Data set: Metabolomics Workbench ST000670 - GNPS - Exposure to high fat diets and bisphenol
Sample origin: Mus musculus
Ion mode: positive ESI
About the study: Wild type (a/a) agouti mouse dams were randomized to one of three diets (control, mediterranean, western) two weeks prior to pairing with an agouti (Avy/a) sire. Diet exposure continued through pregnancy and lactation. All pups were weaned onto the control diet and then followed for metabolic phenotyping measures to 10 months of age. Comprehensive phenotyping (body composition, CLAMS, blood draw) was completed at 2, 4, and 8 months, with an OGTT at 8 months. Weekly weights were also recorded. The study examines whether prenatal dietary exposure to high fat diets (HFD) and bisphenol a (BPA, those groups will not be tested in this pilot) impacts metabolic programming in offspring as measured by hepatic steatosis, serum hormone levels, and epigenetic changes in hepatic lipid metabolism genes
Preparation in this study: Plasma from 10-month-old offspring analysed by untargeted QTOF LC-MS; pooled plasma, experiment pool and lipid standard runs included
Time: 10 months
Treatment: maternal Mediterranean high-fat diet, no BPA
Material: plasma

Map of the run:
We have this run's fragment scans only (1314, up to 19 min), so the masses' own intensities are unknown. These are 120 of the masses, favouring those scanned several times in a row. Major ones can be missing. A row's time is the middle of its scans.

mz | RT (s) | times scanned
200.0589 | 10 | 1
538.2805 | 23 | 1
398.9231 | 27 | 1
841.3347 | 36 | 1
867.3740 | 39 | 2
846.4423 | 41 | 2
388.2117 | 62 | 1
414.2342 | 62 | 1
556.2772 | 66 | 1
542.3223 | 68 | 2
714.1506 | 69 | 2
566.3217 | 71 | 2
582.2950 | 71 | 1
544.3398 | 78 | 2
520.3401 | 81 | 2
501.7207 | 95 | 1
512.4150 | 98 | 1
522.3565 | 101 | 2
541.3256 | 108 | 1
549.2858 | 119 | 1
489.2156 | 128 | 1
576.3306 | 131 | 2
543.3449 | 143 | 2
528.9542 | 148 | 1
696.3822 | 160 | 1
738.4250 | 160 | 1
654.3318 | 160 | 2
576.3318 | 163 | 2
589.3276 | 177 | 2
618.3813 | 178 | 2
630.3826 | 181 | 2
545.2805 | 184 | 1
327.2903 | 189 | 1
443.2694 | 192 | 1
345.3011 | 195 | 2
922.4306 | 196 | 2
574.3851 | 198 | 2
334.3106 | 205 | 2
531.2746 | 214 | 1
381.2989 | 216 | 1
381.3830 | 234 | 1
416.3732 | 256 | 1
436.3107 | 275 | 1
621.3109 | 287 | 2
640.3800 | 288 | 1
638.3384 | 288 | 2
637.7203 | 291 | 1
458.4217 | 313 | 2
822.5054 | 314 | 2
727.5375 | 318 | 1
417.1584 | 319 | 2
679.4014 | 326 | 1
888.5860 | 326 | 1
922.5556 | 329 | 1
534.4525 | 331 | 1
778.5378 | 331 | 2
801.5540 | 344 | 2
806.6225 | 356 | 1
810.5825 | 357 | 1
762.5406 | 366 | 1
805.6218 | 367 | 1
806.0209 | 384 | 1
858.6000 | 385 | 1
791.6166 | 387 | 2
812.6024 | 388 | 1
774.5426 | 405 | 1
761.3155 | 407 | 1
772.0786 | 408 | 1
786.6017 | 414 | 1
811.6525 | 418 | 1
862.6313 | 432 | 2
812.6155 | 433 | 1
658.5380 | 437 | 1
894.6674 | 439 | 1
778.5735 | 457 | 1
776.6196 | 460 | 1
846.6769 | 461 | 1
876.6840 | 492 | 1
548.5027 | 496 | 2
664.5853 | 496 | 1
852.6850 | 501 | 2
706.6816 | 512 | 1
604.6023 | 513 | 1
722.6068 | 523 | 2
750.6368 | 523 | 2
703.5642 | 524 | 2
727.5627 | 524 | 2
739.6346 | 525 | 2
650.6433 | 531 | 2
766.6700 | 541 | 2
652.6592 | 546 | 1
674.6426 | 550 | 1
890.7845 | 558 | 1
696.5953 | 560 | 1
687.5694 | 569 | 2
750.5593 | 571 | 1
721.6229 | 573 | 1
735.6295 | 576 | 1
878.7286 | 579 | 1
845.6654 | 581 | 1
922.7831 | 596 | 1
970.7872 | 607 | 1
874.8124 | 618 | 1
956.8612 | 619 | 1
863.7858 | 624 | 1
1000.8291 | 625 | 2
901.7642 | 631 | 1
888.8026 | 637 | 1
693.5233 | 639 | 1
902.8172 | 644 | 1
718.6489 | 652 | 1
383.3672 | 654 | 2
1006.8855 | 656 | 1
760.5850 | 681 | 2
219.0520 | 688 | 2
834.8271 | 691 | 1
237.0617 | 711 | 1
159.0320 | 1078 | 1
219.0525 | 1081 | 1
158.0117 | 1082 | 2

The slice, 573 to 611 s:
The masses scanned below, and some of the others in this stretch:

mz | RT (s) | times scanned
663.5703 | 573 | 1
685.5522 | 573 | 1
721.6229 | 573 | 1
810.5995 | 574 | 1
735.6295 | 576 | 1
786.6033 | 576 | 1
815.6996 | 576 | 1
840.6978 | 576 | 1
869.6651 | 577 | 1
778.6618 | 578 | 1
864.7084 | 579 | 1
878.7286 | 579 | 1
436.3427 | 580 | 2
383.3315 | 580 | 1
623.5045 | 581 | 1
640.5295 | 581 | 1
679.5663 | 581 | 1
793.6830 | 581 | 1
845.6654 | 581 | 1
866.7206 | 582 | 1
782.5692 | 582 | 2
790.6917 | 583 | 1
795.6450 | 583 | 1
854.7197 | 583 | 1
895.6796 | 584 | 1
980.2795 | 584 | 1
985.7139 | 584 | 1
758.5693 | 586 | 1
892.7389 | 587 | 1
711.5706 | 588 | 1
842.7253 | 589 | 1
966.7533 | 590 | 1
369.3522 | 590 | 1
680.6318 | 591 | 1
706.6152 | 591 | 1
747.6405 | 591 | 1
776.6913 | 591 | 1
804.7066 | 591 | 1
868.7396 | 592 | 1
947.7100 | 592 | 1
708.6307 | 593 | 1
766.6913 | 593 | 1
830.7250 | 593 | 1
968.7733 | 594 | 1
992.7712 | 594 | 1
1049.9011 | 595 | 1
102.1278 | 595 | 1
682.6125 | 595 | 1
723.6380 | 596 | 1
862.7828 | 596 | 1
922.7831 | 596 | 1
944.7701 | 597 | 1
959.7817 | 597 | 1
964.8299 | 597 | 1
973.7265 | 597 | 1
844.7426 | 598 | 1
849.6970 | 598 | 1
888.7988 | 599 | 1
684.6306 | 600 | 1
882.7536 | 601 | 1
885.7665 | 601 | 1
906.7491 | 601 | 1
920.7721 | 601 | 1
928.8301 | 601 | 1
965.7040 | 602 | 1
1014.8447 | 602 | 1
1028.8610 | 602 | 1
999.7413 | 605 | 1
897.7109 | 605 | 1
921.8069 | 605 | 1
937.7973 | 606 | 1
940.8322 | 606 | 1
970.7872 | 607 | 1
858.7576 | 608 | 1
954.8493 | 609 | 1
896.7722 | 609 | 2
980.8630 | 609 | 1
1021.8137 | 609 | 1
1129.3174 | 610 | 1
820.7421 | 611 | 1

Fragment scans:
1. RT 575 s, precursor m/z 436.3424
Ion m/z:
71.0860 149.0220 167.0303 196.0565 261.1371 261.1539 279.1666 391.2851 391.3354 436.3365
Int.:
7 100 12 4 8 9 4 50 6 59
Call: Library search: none. Formula: undetermined. Mass differences fit C2H7N to 391.2851. Low-mass fragments fit 71.0860 C5H11+.

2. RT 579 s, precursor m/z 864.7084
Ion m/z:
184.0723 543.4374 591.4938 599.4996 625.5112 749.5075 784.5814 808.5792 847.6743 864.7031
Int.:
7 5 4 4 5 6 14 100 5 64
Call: Tentative composition C55H94NO6+. Much of the strong signal is not assigned to this ion.

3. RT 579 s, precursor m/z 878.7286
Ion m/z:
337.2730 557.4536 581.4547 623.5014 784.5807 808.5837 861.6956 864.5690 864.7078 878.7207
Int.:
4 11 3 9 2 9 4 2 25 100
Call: Tentative composition C56H96NO6+. This scan alone may not settle the call.
Peak formulas, by exact mass:
  337.2730: C21H37O3+
  557.4536: C36H61O4+
  581.4547: C38H61O4+
  623.5014: C41H67O4+
  861.6956: C56H93O6+ (loss of NH3)
  864.7078: C55H94NO6+ (loss of CH2)
  878.7207: C56H96NO6+ precursor

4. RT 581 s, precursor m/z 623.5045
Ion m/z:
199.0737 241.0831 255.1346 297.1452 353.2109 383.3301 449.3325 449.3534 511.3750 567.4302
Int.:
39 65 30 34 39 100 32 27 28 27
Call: Tentative composition C41H67O4+.

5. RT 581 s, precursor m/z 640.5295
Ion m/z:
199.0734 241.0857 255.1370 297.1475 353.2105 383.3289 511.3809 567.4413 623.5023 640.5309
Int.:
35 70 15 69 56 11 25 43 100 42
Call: Ion C41H70NO4+, likely [M+NH4]+ of C41H66O4; structure open.
Peak formulas, by exact mass:
  241.0857: C15H13O3+
  255.1370: C17H19O2+
  297.1475: C19H21O3+
  383.3289: C27H43O+
  511.3809: C33H51O4+
  567.4413: C37H59O4+ (loss of C4H11N)
  623.5023: C41H67O4+ (loss of NH3)
  640.5309: C41H70NO4+ precursor

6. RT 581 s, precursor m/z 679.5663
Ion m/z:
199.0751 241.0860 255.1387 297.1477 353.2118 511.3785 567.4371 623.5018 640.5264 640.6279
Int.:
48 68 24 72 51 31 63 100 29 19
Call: Tentative composition C45H75O4+. Another ion of the same compound would help confirm this.
Peak formulas, by exact mass:
  199.0751: C13H11O2+
  241.0860: C15H13O3+
  255.1387: C17H19O2+
  297.1477: C19H21O3+
  353.2118: C23H29O3+
  511.3785: C33H51O4+
  567.4371: C37H59O4+
  623.5018: C41H67O4+ (loss of C4H8)

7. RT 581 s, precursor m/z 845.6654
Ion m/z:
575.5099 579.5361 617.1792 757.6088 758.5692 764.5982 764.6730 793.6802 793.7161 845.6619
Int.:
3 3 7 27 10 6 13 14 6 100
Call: Tentative composition C53H90NaO6+. Another ion of the same compound would help confirm this.

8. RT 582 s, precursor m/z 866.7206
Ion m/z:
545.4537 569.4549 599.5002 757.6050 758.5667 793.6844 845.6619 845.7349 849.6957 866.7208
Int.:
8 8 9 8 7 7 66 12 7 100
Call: Tentative composition C55H96NO6+.

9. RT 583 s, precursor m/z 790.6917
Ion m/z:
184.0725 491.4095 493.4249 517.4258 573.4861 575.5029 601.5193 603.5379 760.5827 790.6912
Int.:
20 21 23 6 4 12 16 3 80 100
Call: triacylglycerol; TG 46:3; C49H88O6; [M+NH4]+.
Peak formulas, by exact mass:
  491.4095: C31H55O4+
  493.4249: C31H57O4+
  517.4258: C33H57O4+
  573.4861: C37H65O4+
  575.5029: C37H67O4+
  601.5193: C39H69O4+
  603.5379: C39H71O4+
  790.6912: C49H92NO6+ precursor

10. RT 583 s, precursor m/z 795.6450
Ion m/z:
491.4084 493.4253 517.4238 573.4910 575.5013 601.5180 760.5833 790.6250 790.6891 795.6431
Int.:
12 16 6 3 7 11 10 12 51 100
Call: Elutes with scan 9, and the two masses fit one molecule, C49H88O6, as [M+NH4]+ there and [M+Na]+ here. That would make the ion C49H88NaO6+.

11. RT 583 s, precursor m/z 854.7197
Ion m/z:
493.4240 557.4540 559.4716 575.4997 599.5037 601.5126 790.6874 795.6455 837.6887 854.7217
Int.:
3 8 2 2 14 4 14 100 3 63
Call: Ion C54H96NO6+, likely [M+NH4]+ of C54H92O6; structure open.
Peak formulas, by exact mass:
  557.4540: C36H61O4+
  599.5037: C39H67O4+
  790.6874: C49H92NO6+ (loss of C5H4)
  795.6455: C51H87O6+ (loss of C3H9N)
  854.7217: C54H96NO6+ precursor

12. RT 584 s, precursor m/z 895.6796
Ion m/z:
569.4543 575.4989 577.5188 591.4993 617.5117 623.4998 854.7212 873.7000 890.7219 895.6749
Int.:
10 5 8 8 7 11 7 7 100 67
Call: Composition C57H92NaO6+; not identified further. Another ion of the same compound would help confirm this.

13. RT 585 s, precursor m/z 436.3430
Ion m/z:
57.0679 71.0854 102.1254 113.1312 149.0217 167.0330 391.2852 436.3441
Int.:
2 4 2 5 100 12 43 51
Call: Tentative composition C26H46NO4+. This spectrum alone may not be enough to confirm it.

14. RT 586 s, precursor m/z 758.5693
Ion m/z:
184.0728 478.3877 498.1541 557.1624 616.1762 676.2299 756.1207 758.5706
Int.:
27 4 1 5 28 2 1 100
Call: Lipid: PC 34:2 (C42H80NO8P, [M+H]+).
Peak formulas, by exact mass:
  184.0728: C5H15NO4P+
  478.3877: C29H52NO4+
  758.5706: C42H81NO8P+ precursor

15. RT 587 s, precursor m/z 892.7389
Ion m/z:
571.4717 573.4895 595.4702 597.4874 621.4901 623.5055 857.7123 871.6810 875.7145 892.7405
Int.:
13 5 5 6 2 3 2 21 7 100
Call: triacylglycerol; TG 54:8; C57H94O6; [M+NH4]+.
Peak formulas, by exact mass:
  571.4717: C37H63O4+
  573.4895: C37H65O4+
  595.4702: C39H63O4+
  597.4874: C39H65O4+
  621.4901: C41H65O4+
  623.5055: C41H67O4+
  875.7145: C57H95O6+ (loss of NH3)
  892.7405: C57H98NO6+ precursor

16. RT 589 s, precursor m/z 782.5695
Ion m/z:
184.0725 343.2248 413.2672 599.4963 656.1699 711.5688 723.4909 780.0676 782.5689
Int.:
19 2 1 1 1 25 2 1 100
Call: Ion C44H81NO8P+, likely [M+H]+ of C44H80NO8P; structure open.
Peak formulas, by exact mass:
  184.0725: C5H15NO4P+
  711.5688: C42H80O6P+ (loss of C2HNO2)
  723.4909: C41H72O8P+ (loss of C3H9N)
  782.5689: C44H81NO8P+ precursor

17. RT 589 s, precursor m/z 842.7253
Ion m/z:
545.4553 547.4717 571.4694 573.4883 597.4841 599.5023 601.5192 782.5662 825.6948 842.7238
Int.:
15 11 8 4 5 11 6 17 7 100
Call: triacylglycerol; TG 50:5; C53H92O6; [M+NH4]+.
Peak formulas, by exact mass:
  545.4553: C35H61O4+
  547.4717: C35H63O4+
  571.4694: C37H63O4+
  573.4883: C37H65O4+
  597.4841: C39H65O4+
  599.5023: C39H67O4+
  601.5192: C39H69O4+
  825.6948: C53H93O6+ (loss of NH3)
  842.7238: C53H96NO6+ precursor

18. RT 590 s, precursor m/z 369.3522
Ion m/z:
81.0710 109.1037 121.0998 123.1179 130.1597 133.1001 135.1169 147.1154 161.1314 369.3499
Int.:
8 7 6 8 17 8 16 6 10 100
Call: Tentative composition C27H45+. This scan alone may not settle the call.

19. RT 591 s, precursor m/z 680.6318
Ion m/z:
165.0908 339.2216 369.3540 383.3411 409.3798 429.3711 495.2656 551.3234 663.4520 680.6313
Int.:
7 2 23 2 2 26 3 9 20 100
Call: Fragments are those of a cholesteryl ester. Mass fits CE 19:2, C46H78O2, as [M+NH4]+. Double-bond position and branching are not determined.
Peak formulas, by exact mass:
  165.0908: C10H13O2+
  429.3711: C29H49O2+
  680.6313: C46H82NO2+ precursor

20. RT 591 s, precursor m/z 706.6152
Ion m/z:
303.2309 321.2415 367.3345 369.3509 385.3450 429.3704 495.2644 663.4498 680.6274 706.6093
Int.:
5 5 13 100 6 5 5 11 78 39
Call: Lipid CE 20:4;O (C47H76O3, [M+NH4]+); chains and positions are not fixed.
Peak formulas, by exact mass:
  303.2309: C20H31O2+
  321.2415: C20H33O3+
  367.3345: C27H43+
  369.3509: C27H45+
  385.3450: C27H45O+
  429.3704: C29H49O2+
  706.6093: C47H80NO3+ precursor

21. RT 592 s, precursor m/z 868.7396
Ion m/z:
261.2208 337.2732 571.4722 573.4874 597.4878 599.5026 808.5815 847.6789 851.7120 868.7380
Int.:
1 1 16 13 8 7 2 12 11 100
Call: [M+NH4]+ of TG 52:6, C55H94O6 (rule-based lipid annotation).
Peak formulas, by exact mass:
  261.2208: C18H29O+
  337.2732: C21H37O3+
  571.4722: C37H63O4+
  573.4874: C37H65O4+
  597.4878: C39H65O4+
  599.5026: C39H67O4+
  851.7120: C55H95O6+ (loss of NH3)
  868.7380: C55H98NO6+ precursor

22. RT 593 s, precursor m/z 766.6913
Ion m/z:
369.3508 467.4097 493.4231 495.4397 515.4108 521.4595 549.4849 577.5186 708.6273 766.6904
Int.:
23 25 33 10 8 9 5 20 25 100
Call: Level 3: TG 44:1 | C47H88O6 | [M+NH4]+.
Peak formulas, by exact mass:
  369.3508: C27H45+
  467.4097: C29H55O4+
  493.4231: C31H57O4+
  495.4397: C31H59O4+
  521.4595: C33H61O4+
  549.4849: C35H65O4+
  577.5186: C37H69O4+
  766.6904: C47H92NO6+ precursor

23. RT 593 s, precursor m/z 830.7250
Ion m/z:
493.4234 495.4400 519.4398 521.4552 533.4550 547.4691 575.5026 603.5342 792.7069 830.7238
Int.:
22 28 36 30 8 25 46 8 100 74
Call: Composition C52H96NO6+; not identified further.
Peak formulas, by exact mass:
  493.4234: C31H57O4+
  495.4400: C31H59O4+
  519.4398: C33H59O4+
  521.4552: C33H61O4+
  533.4550: C34H61O4+
  547.4691: C35H63O4+
  575.5026: C37H67O4+
  603.5342: C39H71O4+
  792.7069: C49H94NO6+ (loss of C3H2)
  830.7238: C52H96NO6+ precursor

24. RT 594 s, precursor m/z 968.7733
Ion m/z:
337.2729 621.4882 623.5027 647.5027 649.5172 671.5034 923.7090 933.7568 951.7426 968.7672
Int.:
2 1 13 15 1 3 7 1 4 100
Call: [M+NH4]+ of TG 60:12, C63H98O6 (rule-based lipid annotation).
Peak formulas, by exact mass:
  337.2729: C21H37O3+
  621.4882: C41H65O4+
  623.5027: C41H67O4+
  647.5027: C43H67O4+
  649.5172: C43H69O4+
  671.5034: C45H67O4+
  923.7090: C61H95O6+ (loss of C2H7N)
  951.7426: C63H99O6+ (loss of NH3)
  968.7672: C63H102NO6+ precursor

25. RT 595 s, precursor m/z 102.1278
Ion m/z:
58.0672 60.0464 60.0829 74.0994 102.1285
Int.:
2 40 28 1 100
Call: Tentative composition C6H16N+.

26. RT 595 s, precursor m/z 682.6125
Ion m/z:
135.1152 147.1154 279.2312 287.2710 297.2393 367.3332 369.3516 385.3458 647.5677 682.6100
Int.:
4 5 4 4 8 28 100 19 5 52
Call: Lipid CE 18:2;O (C45H76O3, [M+NH4]+); chains and positions are not fixed.
Peak formulas, by exact mass:
  279.2312: C18H31O2+
  369.3516: C27H45+
  385.3458: C27H45O+
  682.6100: C45H80NO3+ precursor

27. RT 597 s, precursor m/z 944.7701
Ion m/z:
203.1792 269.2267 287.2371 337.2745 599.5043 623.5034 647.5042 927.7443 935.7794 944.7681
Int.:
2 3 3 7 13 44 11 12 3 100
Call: triacylglycerol; TG 58:10; C61H98O6; [M+NH4]+.
Peak formulas, by exact mass:
  203.1792: C15H23+
  269.2267: C20H29+
  287.2371: C20H31O+
  337.2745: C21H37O3+
  599.5043: C39H67O4+
  623.5034: C41H67O4+
  647.5042: C43H67O4+
  927.7443: C61H99O6+ (loss of NH3)
  944.7681: C61H102NO6+ precursor

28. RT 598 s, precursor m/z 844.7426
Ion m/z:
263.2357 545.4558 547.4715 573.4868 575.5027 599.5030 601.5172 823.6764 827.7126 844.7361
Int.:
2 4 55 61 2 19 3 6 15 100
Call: triacylglycerol; TG 50:4; C53H94O6; [M+NH4]+.
Peak formulas, by exact mass:
  545.4558: C35H61O4+
  547.4715: C35H63O4+
  573.4868: C37H65O4+
  599.5030: C39H67O4+
  601.5172: C39H69O4+
  827.7126: C53H95O6+ (loss of NH3)
  844.7361: C53H98NO6+ precursor

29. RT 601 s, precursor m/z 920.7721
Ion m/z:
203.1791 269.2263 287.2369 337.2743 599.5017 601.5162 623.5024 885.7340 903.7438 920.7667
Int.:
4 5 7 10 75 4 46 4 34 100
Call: triacylglycerol; TG 56:8; C59H98O6; [M+NH4]+.
Peak formulas, by exact mass:
  203.1791: C15H23+
  269.2263: C20H29+
  287.2369: C20H31O+
  337.2743: C21H37O3+
  599.5017: C39H67O4+
  601.5162: C39H69O4+
  623.5024: C41H67O4+
  885.7340: C59H97O5+ (loss of H2O + NH3)
  903.7438: C59H99O6+ (loss of NH3)
  920.7667: C59H102NO6+ precursor

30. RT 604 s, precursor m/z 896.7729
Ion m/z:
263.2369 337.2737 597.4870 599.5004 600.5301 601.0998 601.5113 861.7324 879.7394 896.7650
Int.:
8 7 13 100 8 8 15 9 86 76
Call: [M+NH4]+ of TG 54:6, C57H98O6 (rule-based lipid annotation).
Peak formulas, by exact mass:
  263.2369: C18H31O+
  337.2737: C21H37O3+
  597.4870: C39H65O4+
  599.5004: C39H67O4+
  861.7324: C57H97O5+ (loss of H2O + NH3)
  879.7394: C57H99O6+ (loss of NH3)
  896.7650: C57H102NO6+ precursor

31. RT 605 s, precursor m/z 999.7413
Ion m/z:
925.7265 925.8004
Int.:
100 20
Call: Tentative composition C65H100NaO6+.

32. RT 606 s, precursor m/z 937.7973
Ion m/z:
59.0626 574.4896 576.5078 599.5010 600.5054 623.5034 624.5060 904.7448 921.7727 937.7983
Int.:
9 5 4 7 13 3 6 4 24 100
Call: Tentative composition C59H105N2O6+. Another ion of the same compound would help confirm this.
Peak formulas, by exact mass:
  623.5034: C41H67O4+
  624.5060: C36H68N2O6+•
  921.7727: C59H103NO6+•
  937.7983: C59H105N2O6+ precursor

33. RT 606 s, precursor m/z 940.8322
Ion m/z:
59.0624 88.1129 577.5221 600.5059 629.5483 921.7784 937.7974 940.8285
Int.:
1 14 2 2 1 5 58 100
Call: Tentative composition C60H110NO6+. This scan alone may not settle the call.

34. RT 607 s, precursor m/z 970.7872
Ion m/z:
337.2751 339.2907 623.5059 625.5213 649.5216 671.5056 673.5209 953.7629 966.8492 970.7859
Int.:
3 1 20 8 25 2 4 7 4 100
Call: Composition C63H104NO6+; not identified further. Class: Glycerolipids.
Peak formulas, by exact mass:
  337.2751: C21H37O3+
  339.2907: C21H39O3+
  671.5056: C45H67O4+
  673.5209: C45H69O4+
  953.7629: C63H101O6+ (loss of NH3)
  970.7859: C63H104NO6+ precursor

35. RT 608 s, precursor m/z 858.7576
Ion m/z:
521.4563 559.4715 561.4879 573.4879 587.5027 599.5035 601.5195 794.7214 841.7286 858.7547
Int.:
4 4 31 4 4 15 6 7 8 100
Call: Composition C54H100NO6+; not identified further.
Peak formulas, by exact mass:
  521.4563: C33H61O4+
  559.4715: C36H63O4+
  561.4879: C36H65O4+
  573.4879: C37H65O4+
  587.5027: C38H67O4+
  599.5035: C39H67O4+
  601.5195: C39H69O4+
  794.7214: C49H96NO6+ (loss of C5H4)
  841.7286: C54H97O6+ (loss of NH3)
  858.7547: C54H100NO6+ precursor

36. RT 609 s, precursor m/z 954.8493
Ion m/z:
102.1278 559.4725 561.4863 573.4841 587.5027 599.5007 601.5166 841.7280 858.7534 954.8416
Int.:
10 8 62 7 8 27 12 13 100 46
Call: Composition C61H112NO6+; not identified further. Class: Glycerolipids.
Peak formulas, by exact mass:
  559.4725: C36H63O4+
  561.4863: C36H65O4+
  573.4841: C37H65O4+
  587.5027: C38H67O4+
  599.5007: C39H67O4+
  601.5166: C39H69O4+
  841.7280: C54H97O6+
  858.7534: C54H100NO6+ (loss of C7H12)
  954.8416: C61H112NO6+ precursor

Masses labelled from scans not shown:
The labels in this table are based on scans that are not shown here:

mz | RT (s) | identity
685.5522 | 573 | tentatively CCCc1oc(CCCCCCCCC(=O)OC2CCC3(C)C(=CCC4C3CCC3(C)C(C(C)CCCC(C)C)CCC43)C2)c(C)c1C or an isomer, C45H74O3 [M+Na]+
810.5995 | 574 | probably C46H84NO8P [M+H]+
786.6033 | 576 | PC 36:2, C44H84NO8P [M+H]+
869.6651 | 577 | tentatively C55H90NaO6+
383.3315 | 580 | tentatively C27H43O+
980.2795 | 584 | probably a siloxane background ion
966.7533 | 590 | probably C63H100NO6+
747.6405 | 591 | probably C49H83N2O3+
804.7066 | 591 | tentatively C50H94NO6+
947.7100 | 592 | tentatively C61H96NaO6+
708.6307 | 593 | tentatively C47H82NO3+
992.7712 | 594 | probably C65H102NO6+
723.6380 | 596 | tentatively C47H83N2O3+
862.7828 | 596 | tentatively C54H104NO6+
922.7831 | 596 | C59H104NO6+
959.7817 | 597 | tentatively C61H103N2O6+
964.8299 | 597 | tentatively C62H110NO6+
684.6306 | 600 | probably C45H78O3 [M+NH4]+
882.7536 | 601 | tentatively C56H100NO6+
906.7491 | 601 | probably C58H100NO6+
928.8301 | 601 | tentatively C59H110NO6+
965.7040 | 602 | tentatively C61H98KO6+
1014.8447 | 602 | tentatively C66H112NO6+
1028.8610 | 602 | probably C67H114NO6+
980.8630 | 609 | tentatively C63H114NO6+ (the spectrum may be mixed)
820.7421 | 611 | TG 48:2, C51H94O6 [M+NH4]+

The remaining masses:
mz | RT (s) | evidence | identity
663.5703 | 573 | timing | probably [M+H]+ of the molecule that gives 685.5522 (C45H74O3)
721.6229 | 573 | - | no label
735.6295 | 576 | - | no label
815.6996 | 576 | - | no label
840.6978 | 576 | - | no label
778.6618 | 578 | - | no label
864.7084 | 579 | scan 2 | tentatively C55H94NO6+ (the spectrum may be mixed)
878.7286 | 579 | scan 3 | tentatively C56H96NO6+
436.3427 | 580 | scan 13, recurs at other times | tentatively C26H46NO4+ (perhaps background, or a peak's tail)
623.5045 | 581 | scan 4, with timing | probably [M+H]+ of the molecule that gives 640.5295 (C41H66O4)
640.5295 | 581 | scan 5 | probably C41H66O4 [M+NH4]+
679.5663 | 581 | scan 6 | tentatively C45H75O4+
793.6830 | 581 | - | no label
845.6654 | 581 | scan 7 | tentatively C53H90NaO6+
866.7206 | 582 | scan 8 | tentatively C55H96NO6+
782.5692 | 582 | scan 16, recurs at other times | probably C44H80NO8P [M+H]+ (perhaps background, or a peak's tail)
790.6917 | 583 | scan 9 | TG 46:3, C49H88O6 [M+NH4]+
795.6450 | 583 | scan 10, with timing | probably [M+Na]+ of the molecule that gives 790.6917 (TG 46:3)
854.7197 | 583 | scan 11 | probably C54H92O6 [M+NH4]+
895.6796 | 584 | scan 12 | probably C57H92NaO6+
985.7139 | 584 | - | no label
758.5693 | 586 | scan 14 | PC 34:2, C42H80NO8P [M+H]+
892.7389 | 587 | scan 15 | TG 54:8, C57H94O6 [M+NH4]+
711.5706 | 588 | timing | probably [M+Na]+ of the molecule that gives 706.6152 (CE 20:4;O)
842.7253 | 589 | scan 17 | TG 50:5, C53H92O6 [M+NH4]+
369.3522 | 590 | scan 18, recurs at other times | tentatively C27H45+ (perhaps background, or a peak's tail)
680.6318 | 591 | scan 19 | CE 19:2, C46H78O2 [M+NH4]+
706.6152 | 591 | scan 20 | CE 20:4;O, C47H76O3 [M+NH4]+
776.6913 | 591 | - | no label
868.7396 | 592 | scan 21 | TG 52:6, C55H94O6 [M+NH4]+
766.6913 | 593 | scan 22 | TG 44:1, C47H88O6 [M+NH4]+
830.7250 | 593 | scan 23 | C52H96NO6+
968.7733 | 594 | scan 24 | TG 60:12, C63H98O6 [M+NH4]+
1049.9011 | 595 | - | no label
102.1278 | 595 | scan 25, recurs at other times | tentatively C6H16N+ (perhaps background, or a peak's tail)
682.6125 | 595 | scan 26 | CE 18:2;O, C45H76O3 [M+NH4]+
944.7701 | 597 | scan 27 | TG 58:10, C61H98O6 [M+NH4]+
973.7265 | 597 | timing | probably [M+Na]+ of the molecule that gives 968.7733 (TG 60:12)
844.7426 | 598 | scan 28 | TG 50:4, C53H94O6 [M+NH4]+
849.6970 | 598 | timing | probably [M+Na]+ of the molecule that gives 844.7426 (TG 50:4)
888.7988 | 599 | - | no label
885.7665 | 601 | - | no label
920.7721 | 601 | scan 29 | TG 56:8, C59H98O6 [M+NH4]+
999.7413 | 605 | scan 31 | tentatively C65H100NaO6+
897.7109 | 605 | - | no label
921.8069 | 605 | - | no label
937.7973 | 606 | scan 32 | tentatively C59H105N2O6+
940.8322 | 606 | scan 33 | tentatively C60H110NO6+
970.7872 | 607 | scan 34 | C63H104NO6+
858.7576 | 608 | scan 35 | C54H100NO6+
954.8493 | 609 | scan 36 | C61H112NO6+
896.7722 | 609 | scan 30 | TG 54:6, C57H98O6 [M+NH4]+
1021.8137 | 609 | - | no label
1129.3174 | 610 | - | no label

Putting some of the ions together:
- At 573 s, 2 masses probably come from one molecule, tentatively CCCc1oc(CCCCCCCCC(=O)OC2CCC3(C)C(=CCC4C3CCC3(C)C(C(C)CCCC(C)C)CCC43)C2)c(C)c1C or an isomer (C45H74O3): 685.5522 [M+Na]+ and 663.5703 [M+H]+.
- At 581 s, 2 masses probably come from one molecule, C41H66O4: 640.5295 [M+NH4]+ and 623.5045 [M+H]+.
- At 583 s, 2 masses probably come from one molecule, TG 46:3 (C49H88O6): 790.6917 [M+NH4]+ and 795.6450 [M+Na]+.
- At 591 s, 2 masses probably come from one molecule, CE 20:4;O (C47H76O3): 706.6152 [M+NH4]+ and 711.5706 [M+Na]+.
- At 594 s, 2 masses probably come from one molecule, TG 60:12 (C63H98O6): 968.7733 [M+NH4]+ and 973.7265 [M+Na]+.
- At 598 s, 2 masses probably come from one molecule, TG 50:4 (C53H94O6): 844.7426 [M+NH4]+ and 849.6970 [M+Na]+.